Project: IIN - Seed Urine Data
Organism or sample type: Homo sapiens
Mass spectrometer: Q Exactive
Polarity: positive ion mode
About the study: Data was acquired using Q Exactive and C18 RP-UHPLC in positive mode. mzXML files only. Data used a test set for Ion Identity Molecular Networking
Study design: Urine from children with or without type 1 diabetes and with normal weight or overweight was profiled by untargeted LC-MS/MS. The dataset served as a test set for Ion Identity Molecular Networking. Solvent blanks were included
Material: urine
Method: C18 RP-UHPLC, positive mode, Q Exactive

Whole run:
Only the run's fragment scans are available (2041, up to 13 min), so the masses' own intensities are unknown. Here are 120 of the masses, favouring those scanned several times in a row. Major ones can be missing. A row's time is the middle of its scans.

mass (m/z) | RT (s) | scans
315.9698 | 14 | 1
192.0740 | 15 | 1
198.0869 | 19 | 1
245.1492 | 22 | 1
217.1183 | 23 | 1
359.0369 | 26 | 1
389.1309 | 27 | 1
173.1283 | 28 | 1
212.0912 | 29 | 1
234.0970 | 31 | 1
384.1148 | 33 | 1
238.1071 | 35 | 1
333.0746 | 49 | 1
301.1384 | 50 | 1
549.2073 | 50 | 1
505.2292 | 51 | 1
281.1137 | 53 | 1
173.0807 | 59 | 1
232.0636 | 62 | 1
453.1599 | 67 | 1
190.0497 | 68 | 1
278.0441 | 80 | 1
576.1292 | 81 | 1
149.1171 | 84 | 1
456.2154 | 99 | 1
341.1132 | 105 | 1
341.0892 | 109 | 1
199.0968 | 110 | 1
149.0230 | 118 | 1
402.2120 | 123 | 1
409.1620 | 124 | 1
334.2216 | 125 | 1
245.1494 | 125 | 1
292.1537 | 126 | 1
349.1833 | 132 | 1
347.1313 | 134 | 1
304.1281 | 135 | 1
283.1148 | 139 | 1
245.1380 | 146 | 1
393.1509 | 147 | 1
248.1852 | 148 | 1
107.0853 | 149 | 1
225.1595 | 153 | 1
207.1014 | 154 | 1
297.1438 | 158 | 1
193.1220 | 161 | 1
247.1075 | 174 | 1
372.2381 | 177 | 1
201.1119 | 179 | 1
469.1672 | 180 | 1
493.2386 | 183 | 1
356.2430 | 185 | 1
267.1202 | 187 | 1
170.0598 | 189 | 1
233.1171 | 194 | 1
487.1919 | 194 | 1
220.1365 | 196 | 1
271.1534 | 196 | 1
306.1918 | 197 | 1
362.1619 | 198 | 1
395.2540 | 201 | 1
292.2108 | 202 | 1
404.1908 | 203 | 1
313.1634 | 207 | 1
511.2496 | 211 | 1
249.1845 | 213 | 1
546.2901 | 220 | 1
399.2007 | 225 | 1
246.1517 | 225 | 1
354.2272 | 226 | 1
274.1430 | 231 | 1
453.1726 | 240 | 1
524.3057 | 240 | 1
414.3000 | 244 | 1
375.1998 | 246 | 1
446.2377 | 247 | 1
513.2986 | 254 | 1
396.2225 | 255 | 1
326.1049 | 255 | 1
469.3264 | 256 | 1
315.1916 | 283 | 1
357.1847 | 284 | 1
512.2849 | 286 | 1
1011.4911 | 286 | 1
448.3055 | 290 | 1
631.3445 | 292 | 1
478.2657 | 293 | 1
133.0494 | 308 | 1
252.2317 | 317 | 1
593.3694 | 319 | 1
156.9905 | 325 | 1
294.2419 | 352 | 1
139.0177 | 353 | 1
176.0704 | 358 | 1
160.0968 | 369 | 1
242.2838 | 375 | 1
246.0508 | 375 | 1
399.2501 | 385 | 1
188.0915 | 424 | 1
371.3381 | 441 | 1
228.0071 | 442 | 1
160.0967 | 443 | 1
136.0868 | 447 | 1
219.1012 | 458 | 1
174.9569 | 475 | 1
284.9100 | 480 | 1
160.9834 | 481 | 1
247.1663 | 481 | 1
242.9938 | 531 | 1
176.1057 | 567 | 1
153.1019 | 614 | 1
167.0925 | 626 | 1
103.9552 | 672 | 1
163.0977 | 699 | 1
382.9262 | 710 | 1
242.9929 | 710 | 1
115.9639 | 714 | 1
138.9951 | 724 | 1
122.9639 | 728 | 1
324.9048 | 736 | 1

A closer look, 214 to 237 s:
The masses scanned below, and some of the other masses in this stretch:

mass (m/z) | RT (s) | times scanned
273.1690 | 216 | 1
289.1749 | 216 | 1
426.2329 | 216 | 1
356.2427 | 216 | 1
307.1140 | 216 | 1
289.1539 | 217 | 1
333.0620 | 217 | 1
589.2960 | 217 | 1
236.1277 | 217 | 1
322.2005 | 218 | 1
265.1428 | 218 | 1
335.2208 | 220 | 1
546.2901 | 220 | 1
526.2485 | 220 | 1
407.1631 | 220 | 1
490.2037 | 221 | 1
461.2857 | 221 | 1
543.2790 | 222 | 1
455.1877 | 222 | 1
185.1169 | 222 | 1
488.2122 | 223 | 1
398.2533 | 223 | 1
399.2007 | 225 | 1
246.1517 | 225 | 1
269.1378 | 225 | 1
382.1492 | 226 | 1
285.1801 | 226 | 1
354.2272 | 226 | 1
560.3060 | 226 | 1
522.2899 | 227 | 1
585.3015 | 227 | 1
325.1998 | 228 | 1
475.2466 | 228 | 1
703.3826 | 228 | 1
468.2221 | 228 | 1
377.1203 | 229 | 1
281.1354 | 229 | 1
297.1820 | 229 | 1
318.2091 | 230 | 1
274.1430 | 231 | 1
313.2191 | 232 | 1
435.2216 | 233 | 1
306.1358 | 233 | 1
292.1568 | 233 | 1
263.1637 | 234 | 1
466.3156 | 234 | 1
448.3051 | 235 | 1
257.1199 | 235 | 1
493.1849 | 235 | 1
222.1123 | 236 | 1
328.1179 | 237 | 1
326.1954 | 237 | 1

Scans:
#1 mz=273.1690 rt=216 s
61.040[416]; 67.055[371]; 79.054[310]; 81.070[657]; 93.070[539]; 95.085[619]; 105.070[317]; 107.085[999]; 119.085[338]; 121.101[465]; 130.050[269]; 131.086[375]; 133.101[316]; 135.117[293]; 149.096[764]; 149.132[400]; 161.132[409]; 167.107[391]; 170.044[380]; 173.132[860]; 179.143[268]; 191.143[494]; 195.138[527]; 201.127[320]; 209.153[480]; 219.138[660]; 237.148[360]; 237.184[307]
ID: Assigned ions: 173.132 C13H17+, 149.096 C10H13O+, 107.085 C8H11+. Ion C14H25O5+; neutral C14H24O5, RDBE 3; structure open.

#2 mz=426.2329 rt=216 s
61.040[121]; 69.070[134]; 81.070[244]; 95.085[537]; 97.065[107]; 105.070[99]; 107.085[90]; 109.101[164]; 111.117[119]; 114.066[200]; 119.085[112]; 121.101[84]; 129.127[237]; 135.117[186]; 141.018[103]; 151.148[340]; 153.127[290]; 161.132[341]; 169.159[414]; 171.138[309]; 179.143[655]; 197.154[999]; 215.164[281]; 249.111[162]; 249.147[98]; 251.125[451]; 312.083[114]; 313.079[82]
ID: Fragments: 197.154 C12H21O2+, 179.143 C12H19O+, 169.159 C11H21O+, 161.132 C12H17+, 151.148 C11H19+, 95.085 C7H11+. Likely formula C18H32O10 ([M+NH4]+, ion C18H36NO10+). (p = 0.98)

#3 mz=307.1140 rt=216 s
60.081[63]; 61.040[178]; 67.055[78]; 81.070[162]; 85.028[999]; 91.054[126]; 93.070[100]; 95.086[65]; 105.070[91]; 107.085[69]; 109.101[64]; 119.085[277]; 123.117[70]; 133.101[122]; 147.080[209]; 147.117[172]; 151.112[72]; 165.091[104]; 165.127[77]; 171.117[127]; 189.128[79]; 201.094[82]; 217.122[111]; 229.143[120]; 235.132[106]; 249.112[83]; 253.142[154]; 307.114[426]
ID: Peaks explained: 171.117 C13H15+, 147.117 C11H15+, 147.080 C10H11O+, 119.085 C9H11+, 85.028 C4H5O2+, 81.070 C6H9+. Best ion formula, uncertain: C14H20NaO6+. (p = 0.63)

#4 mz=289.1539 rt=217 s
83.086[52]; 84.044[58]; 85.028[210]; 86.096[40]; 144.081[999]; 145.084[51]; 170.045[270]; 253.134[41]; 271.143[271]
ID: Assigned product ions: 271.143 C16H19N2O2+, 144.081 C10H10N+, 85.028 C4H5O2+, 84.044 C4H6NO+. Ion C16H21N2O3+; neutral C16H20N2O3, RDBE 8; structure open.

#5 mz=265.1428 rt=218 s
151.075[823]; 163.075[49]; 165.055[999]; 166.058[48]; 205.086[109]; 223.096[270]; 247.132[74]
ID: Peaks explained: 165.055 C9H9O3+, 151.075 C9H11O2+. Composition C15H21O4+; not identified further. (p = 1.00)

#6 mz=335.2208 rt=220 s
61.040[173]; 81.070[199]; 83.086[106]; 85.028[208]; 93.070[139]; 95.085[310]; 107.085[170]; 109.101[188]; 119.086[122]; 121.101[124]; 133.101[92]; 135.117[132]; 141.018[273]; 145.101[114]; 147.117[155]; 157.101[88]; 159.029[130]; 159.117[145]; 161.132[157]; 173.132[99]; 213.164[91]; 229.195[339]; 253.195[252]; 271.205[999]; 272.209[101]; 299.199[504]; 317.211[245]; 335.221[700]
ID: Composition C20H31O4+; not identified further. (p = 1.00)

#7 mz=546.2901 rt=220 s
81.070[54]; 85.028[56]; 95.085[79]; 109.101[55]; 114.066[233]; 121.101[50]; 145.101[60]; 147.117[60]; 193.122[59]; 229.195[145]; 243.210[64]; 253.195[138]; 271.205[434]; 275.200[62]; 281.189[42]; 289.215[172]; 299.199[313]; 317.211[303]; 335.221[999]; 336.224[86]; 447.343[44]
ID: Fragments: 335.221 C20H31O4+, 317.211 C20H29O3+, 299.199 C20H27O2+, 271.205 C19H27O+. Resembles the [M+NH4]+ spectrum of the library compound (CC1(CCOC2OC(CO)C(O)C(O)C2O)CCC23OC2(C1)C(O)CC1C(C)(C(=O)O)CCCC13C, m/z 532.3116); the precursor differs by +O -H2. 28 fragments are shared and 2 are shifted. Ion C26H44NO11+, neutral C26H40O11. The link is tentative.

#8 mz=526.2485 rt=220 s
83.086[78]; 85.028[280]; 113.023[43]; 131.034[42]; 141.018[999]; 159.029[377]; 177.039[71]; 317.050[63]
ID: Fragments: 177.039 C6H9O6+, 159.029 C6H7O5+, 141.018 C6H5O4+, 113.023 C5H5O3+, 85.028 C4H5O2+, 83.086 C6H11+. Likely formula C22H36O13 ([M+NH4]+, ion C22H40NO13+). (p = 0.95)

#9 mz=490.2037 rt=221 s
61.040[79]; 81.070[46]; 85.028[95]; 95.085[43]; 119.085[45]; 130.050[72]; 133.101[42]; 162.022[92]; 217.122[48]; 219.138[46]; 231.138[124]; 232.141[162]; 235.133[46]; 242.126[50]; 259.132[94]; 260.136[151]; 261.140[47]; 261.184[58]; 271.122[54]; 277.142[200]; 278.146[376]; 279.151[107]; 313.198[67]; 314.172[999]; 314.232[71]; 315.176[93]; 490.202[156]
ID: Precursor loses C6H8O6 to 314.172. By mass alone: 130.050 C5H8NO3+, 85.028 C4H5O2+. No formula scored well. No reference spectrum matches.

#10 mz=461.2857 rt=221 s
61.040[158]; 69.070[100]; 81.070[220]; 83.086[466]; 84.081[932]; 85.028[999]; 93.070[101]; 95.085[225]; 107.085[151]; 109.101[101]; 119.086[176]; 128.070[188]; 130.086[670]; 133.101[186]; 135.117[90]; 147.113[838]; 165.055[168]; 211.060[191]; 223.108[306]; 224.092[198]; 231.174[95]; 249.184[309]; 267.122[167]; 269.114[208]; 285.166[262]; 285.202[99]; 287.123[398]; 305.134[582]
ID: By mass alone: 147.113 C6H15N2O2+, 130.086 C6H12NO2+, 85.028 C4H5O2+, 84.081 C5H10N+, 83.086 C6H11+. Commonly read as 84.081 (lysine or pipecolate immonium), though other structures fit. Formula candidates: C22H41N2O8+, score 0.54. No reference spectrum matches.

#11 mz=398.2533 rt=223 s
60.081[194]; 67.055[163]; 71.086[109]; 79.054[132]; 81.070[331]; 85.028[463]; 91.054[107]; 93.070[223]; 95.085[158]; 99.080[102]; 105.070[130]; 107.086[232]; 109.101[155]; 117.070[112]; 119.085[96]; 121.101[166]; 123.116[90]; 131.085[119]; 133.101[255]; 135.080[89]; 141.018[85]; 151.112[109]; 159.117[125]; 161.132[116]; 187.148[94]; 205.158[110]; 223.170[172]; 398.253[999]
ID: Fragment formulas: 85.028 C4H5O2+, 81.070 C6H9+. acylcarnitine; CAR 14:3;O2; C21H35NO6; [M+H]+.

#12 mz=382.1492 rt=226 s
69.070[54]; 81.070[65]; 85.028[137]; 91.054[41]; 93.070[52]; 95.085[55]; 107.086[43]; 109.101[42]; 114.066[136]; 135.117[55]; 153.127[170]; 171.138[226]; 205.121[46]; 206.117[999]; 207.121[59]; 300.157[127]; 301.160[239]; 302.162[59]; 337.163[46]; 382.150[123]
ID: Precursor loses C6H8O6 to 206.117. By mass alone: 171.138 C10H19O2+, 153.127 C10H17O+, 114.066 C4H8N3O+, 85.028 C4H5O2+, 81.070 C6H9+. No formula scored well. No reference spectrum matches.

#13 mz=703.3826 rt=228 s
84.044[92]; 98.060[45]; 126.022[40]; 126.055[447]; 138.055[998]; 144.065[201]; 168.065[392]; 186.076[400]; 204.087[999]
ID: Tentatively CC(=O)NC1C(OC2CCC3(C)C(C2)CC(O)C2C3CCC3(C)C(C(C)CCC(=O)NCCS(=O)(=O)O)CCC23)OC(CO)C(O)C1O or a related isomer (C34H58N2O11S, [M+H]+). (p = 0.52).
Candidates for C34H58N2O11S [M+H]+, with the chance of each: CC(=O)NC1C(OC2CCC3(C)C(C2)CC(O)C2C3CCC3(C)C(C(C)CCC(=O)NCCS(=O)(=O)O)CCC23)OC(CO)C(O)C1O, p=36%; CC(=O)NC1C(OC2CCC3(C)C(CCC4C3CC(O)C3(C)C(C(C)CCC(=O)NCCS(=O)(=O)O)CCC43)C2)OC(CO)C(O)C1O, p=10%; CC(=O)NC1C(OC2CC3CC(O)CCC3(C)C3CCC4(C)C(C(C)CCC(=O)NCCS(=O)(=O)O)CCC4C23)OC(CO)C(O)C1O (in silico), p=5%; none of these, p=49%

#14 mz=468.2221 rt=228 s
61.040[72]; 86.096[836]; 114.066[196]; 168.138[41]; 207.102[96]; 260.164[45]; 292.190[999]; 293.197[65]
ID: Precursor loses C6H8O6 to 292.190. Assigned ions: 293.197 C14H29O6+, 292.190 C17H26NO3+, 207.102 C12H15O3+, 86.096 C5H12N+. Likely formula C23H33NO9 ([M+H]+, ion C23H34NO9+). (p = 0.83).
Candidates for C23H33NO9 [M+H]+, with the chance of each: COc1cc(CCCCC(=O)N2CCCCC2)ccc1OC1OC(C(=O)O)C(O)C(O)C1O (in silico), p=18%; none of these, p=82%

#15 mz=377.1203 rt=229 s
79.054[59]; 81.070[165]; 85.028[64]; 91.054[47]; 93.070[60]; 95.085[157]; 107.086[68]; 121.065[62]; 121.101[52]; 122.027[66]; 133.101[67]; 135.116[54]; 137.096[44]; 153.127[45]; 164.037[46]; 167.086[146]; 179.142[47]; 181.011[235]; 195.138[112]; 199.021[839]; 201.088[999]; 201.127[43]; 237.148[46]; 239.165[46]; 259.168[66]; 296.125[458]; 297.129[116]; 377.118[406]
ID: Precursor loses C6H8O6 to 201.088. Assigned product ions: 201.088 C11H14NaO2+, 199.021 C6H8NaO6+, 181.011 C6H6NaO5+. Likely formula C17H22O8 ([M+Na]+, ion C17H22NaO8+). (p = 0.79)

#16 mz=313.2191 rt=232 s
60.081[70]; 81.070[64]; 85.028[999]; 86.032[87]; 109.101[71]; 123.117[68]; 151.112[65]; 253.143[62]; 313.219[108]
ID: By mass alone: 151.112 C10H15O+, 123.117 C9H15+, 109.101 C8H13+, 85.028 C4H5O2+, 60.081 C3H10N+. Commonly read as 85.028 (the acylcarnitine marker), though other structures fit. No formula scored well. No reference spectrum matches.

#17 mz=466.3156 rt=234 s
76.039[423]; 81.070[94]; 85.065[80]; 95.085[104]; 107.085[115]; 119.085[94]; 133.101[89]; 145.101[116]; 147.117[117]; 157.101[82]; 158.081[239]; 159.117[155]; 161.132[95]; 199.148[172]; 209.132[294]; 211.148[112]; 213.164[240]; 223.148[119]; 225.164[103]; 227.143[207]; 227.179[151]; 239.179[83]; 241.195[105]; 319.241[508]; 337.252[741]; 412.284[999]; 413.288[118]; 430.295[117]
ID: Fragments: 412.284 C26H38NO3+, 337.252 C24H33O+. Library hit: glycocholic acid; C26H43NO6; [M+H]+; C1C(O)CCC2(C)C1CC(O)C1C2CC(O)C2(C)C(C(C)CCC(=O)NCC(=O)O)CCC12.

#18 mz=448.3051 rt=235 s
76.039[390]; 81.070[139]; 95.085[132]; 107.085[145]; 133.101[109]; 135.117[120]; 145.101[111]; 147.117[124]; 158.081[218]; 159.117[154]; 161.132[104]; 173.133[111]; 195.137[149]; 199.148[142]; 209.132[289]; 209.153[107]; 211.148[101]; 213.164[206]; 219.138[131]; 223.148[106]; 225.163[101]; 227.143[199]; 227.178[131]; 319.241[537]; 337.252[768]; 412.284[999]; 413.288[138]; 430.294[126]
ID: Appears at about the same time as scan 17, and together they fit one molecule, C26H43NO6, as [M+H]+ there and [M+H-H2O]+ here. Losses: H4O2 (two waters) to 412.284. Neutral formula C26H43NO6 ([M+H-H2O]+); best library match glycocholic acid, SMILES CC(CCC(=O)NCC(=O)O)C1CCC2C3C(O)CC4CC(O)CCC4(C)C3CC(O)C12C.

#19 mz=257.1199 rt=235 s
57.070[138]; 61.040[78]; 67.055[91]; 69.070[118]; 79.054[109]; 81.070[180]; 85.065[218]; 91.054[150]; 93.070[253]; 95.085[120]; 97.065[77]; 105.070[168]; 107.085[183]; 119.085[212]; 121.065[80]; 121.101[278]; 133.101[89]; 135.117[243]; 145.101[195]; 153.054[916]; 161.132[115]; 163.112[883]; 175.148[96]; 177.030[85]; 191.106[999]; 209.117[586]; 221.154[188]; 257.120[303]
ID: Precursor loses CH4S to 209.117. By mass alone: 163.112 C11H15O+, 153.054 C8H9O3+, 135.117 C10H15+, 121.101 C9H13+, 93.070 C7H9+. Formula candidates: C13H21O3S+, score 0.43. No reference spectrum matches.

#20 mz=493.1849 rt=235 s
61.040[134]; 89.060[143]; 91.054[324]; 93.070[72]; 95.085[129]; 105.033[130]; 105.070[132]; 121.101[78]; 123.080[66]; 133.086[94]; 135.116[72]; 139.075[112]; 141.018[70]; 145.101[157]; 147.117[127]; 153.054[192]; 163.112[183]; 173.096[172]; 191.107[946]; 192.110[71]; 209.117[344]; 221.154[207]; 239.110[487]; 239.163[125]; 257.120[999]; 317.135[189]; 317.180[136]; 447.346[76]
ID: By mass alone: 163.112 C11H15O+, 153.054 C8H9O3+, 145.101 C11H13+, 91.054 C7H7+, 89.060 C4H9O2+. Commonly read as 91.054 (benzyl or tropylium), though other structures fit. Formula candidates: C20H33N2O10S+, score 0.08. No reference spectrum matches.

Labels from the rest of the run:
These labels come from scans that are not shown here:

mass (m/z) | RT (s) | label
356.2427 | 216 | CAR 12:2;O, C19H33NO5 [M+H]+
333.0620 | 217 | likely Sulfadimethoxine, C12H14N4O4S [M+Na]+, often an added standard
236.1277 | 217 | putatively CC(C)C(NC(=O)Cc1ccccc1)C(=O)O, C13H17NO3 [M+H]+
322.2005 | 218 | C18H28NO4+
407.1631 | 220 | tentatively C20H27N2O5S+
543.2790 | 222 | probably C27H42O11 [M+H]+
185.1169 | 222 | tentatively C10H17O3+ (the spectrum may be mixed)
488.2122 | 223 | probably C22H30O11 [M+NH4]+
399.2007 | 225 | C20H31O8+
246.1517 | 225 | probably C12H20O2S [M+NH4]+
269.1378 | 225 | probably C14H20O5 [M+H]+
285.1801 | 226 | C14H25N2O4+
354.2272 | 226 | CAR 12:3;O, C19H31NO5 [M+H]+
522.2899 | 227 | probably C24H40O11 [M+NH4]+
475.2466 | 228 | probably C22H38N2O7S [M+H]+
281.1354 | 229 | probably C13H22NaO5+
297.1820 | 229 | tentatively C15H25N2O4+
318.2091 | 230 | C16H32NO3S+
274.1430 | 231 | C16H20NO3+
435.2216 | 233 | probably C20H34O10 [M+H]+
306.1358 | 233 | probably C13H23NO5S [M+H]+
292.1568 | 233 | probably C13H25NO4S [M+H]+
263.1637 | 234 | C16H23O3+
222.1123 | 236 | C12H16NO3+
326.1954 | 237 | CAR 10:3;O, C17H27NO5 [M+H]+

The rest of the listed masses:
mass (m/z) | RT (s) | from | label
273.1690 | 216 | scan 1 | C14H25O5+
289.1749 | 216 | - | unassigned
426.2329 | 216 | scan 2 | probably C18H32O10 [M+NH4]+
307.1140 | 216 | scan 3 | tentatively C14H20NaO6+
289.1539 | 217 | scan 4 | C16H21N2O3+
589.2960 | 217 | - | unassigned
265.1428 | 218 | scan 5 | C15H21O4+
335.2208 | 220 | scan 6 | C20H31O4+
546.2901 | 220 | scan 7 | probably C26H40O11 [M+NH4]+
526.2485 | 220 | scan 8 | probably C22H36O13 [M+NH4]+
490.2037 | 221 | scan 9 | unassigned
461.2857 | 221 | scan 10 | unassigned
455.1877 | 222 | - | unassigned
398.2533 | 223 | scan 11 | CAR 14:3;O2, C21H35NO6 [M+H]+
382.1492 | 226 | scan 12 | unassigned
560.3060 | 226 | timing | probably [M+NH4]+ of the molecule that gives 543.2790 (C27H42O11)
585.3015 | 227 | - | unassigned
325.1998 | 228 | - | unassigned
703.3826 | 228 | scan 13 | tentatively CC(=O)NC1C(OC2CCC3(C)C(C2)CC(O)C2C3CCC3(C)C(C(C)CCC(=O)NCCS(=O)(=O)O)CCC23)OC(CO)C(O)C1O or an isomer, C34H58N2O11S [M+H]+
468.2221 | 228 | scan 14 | probably C23H33NO9 [M+H]+
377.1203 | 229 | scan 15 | probably C17H22O8 [M+Na]+
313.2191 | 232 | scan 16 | unassigned
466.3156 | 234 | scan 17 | putatively glycocholic acid, C26H43NO6 [M+H]+
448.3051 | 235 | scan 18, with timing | probably [M+H-H2O]+ of the molecule that gives 466.3156 (putatively glycocholic acid)
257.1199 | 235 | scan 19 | unassigned
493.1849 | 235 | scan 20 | unassigned
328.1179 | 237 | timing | probably [M+Na]+ of the molecule that gives 306.1358 (C13H23NO5S)

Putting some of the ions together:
- At 222 s, 2 masses probably come from one molecule, C27H42O11: 543.2790 [M+H]+ and 560.3060 [M+NH4]+.
- At 233 s, 2 masses probably come from one molecule, C13H23NO5S: 306.1358 [M+H]+ and 328.1179 [M+Na]+.
- At 234 s, 2 masses probably come from one molecule, putatively glycocholic acid (C26H43NO6): 466.3156 [M+H]+ and 448.3051 [M+H-H2O]+.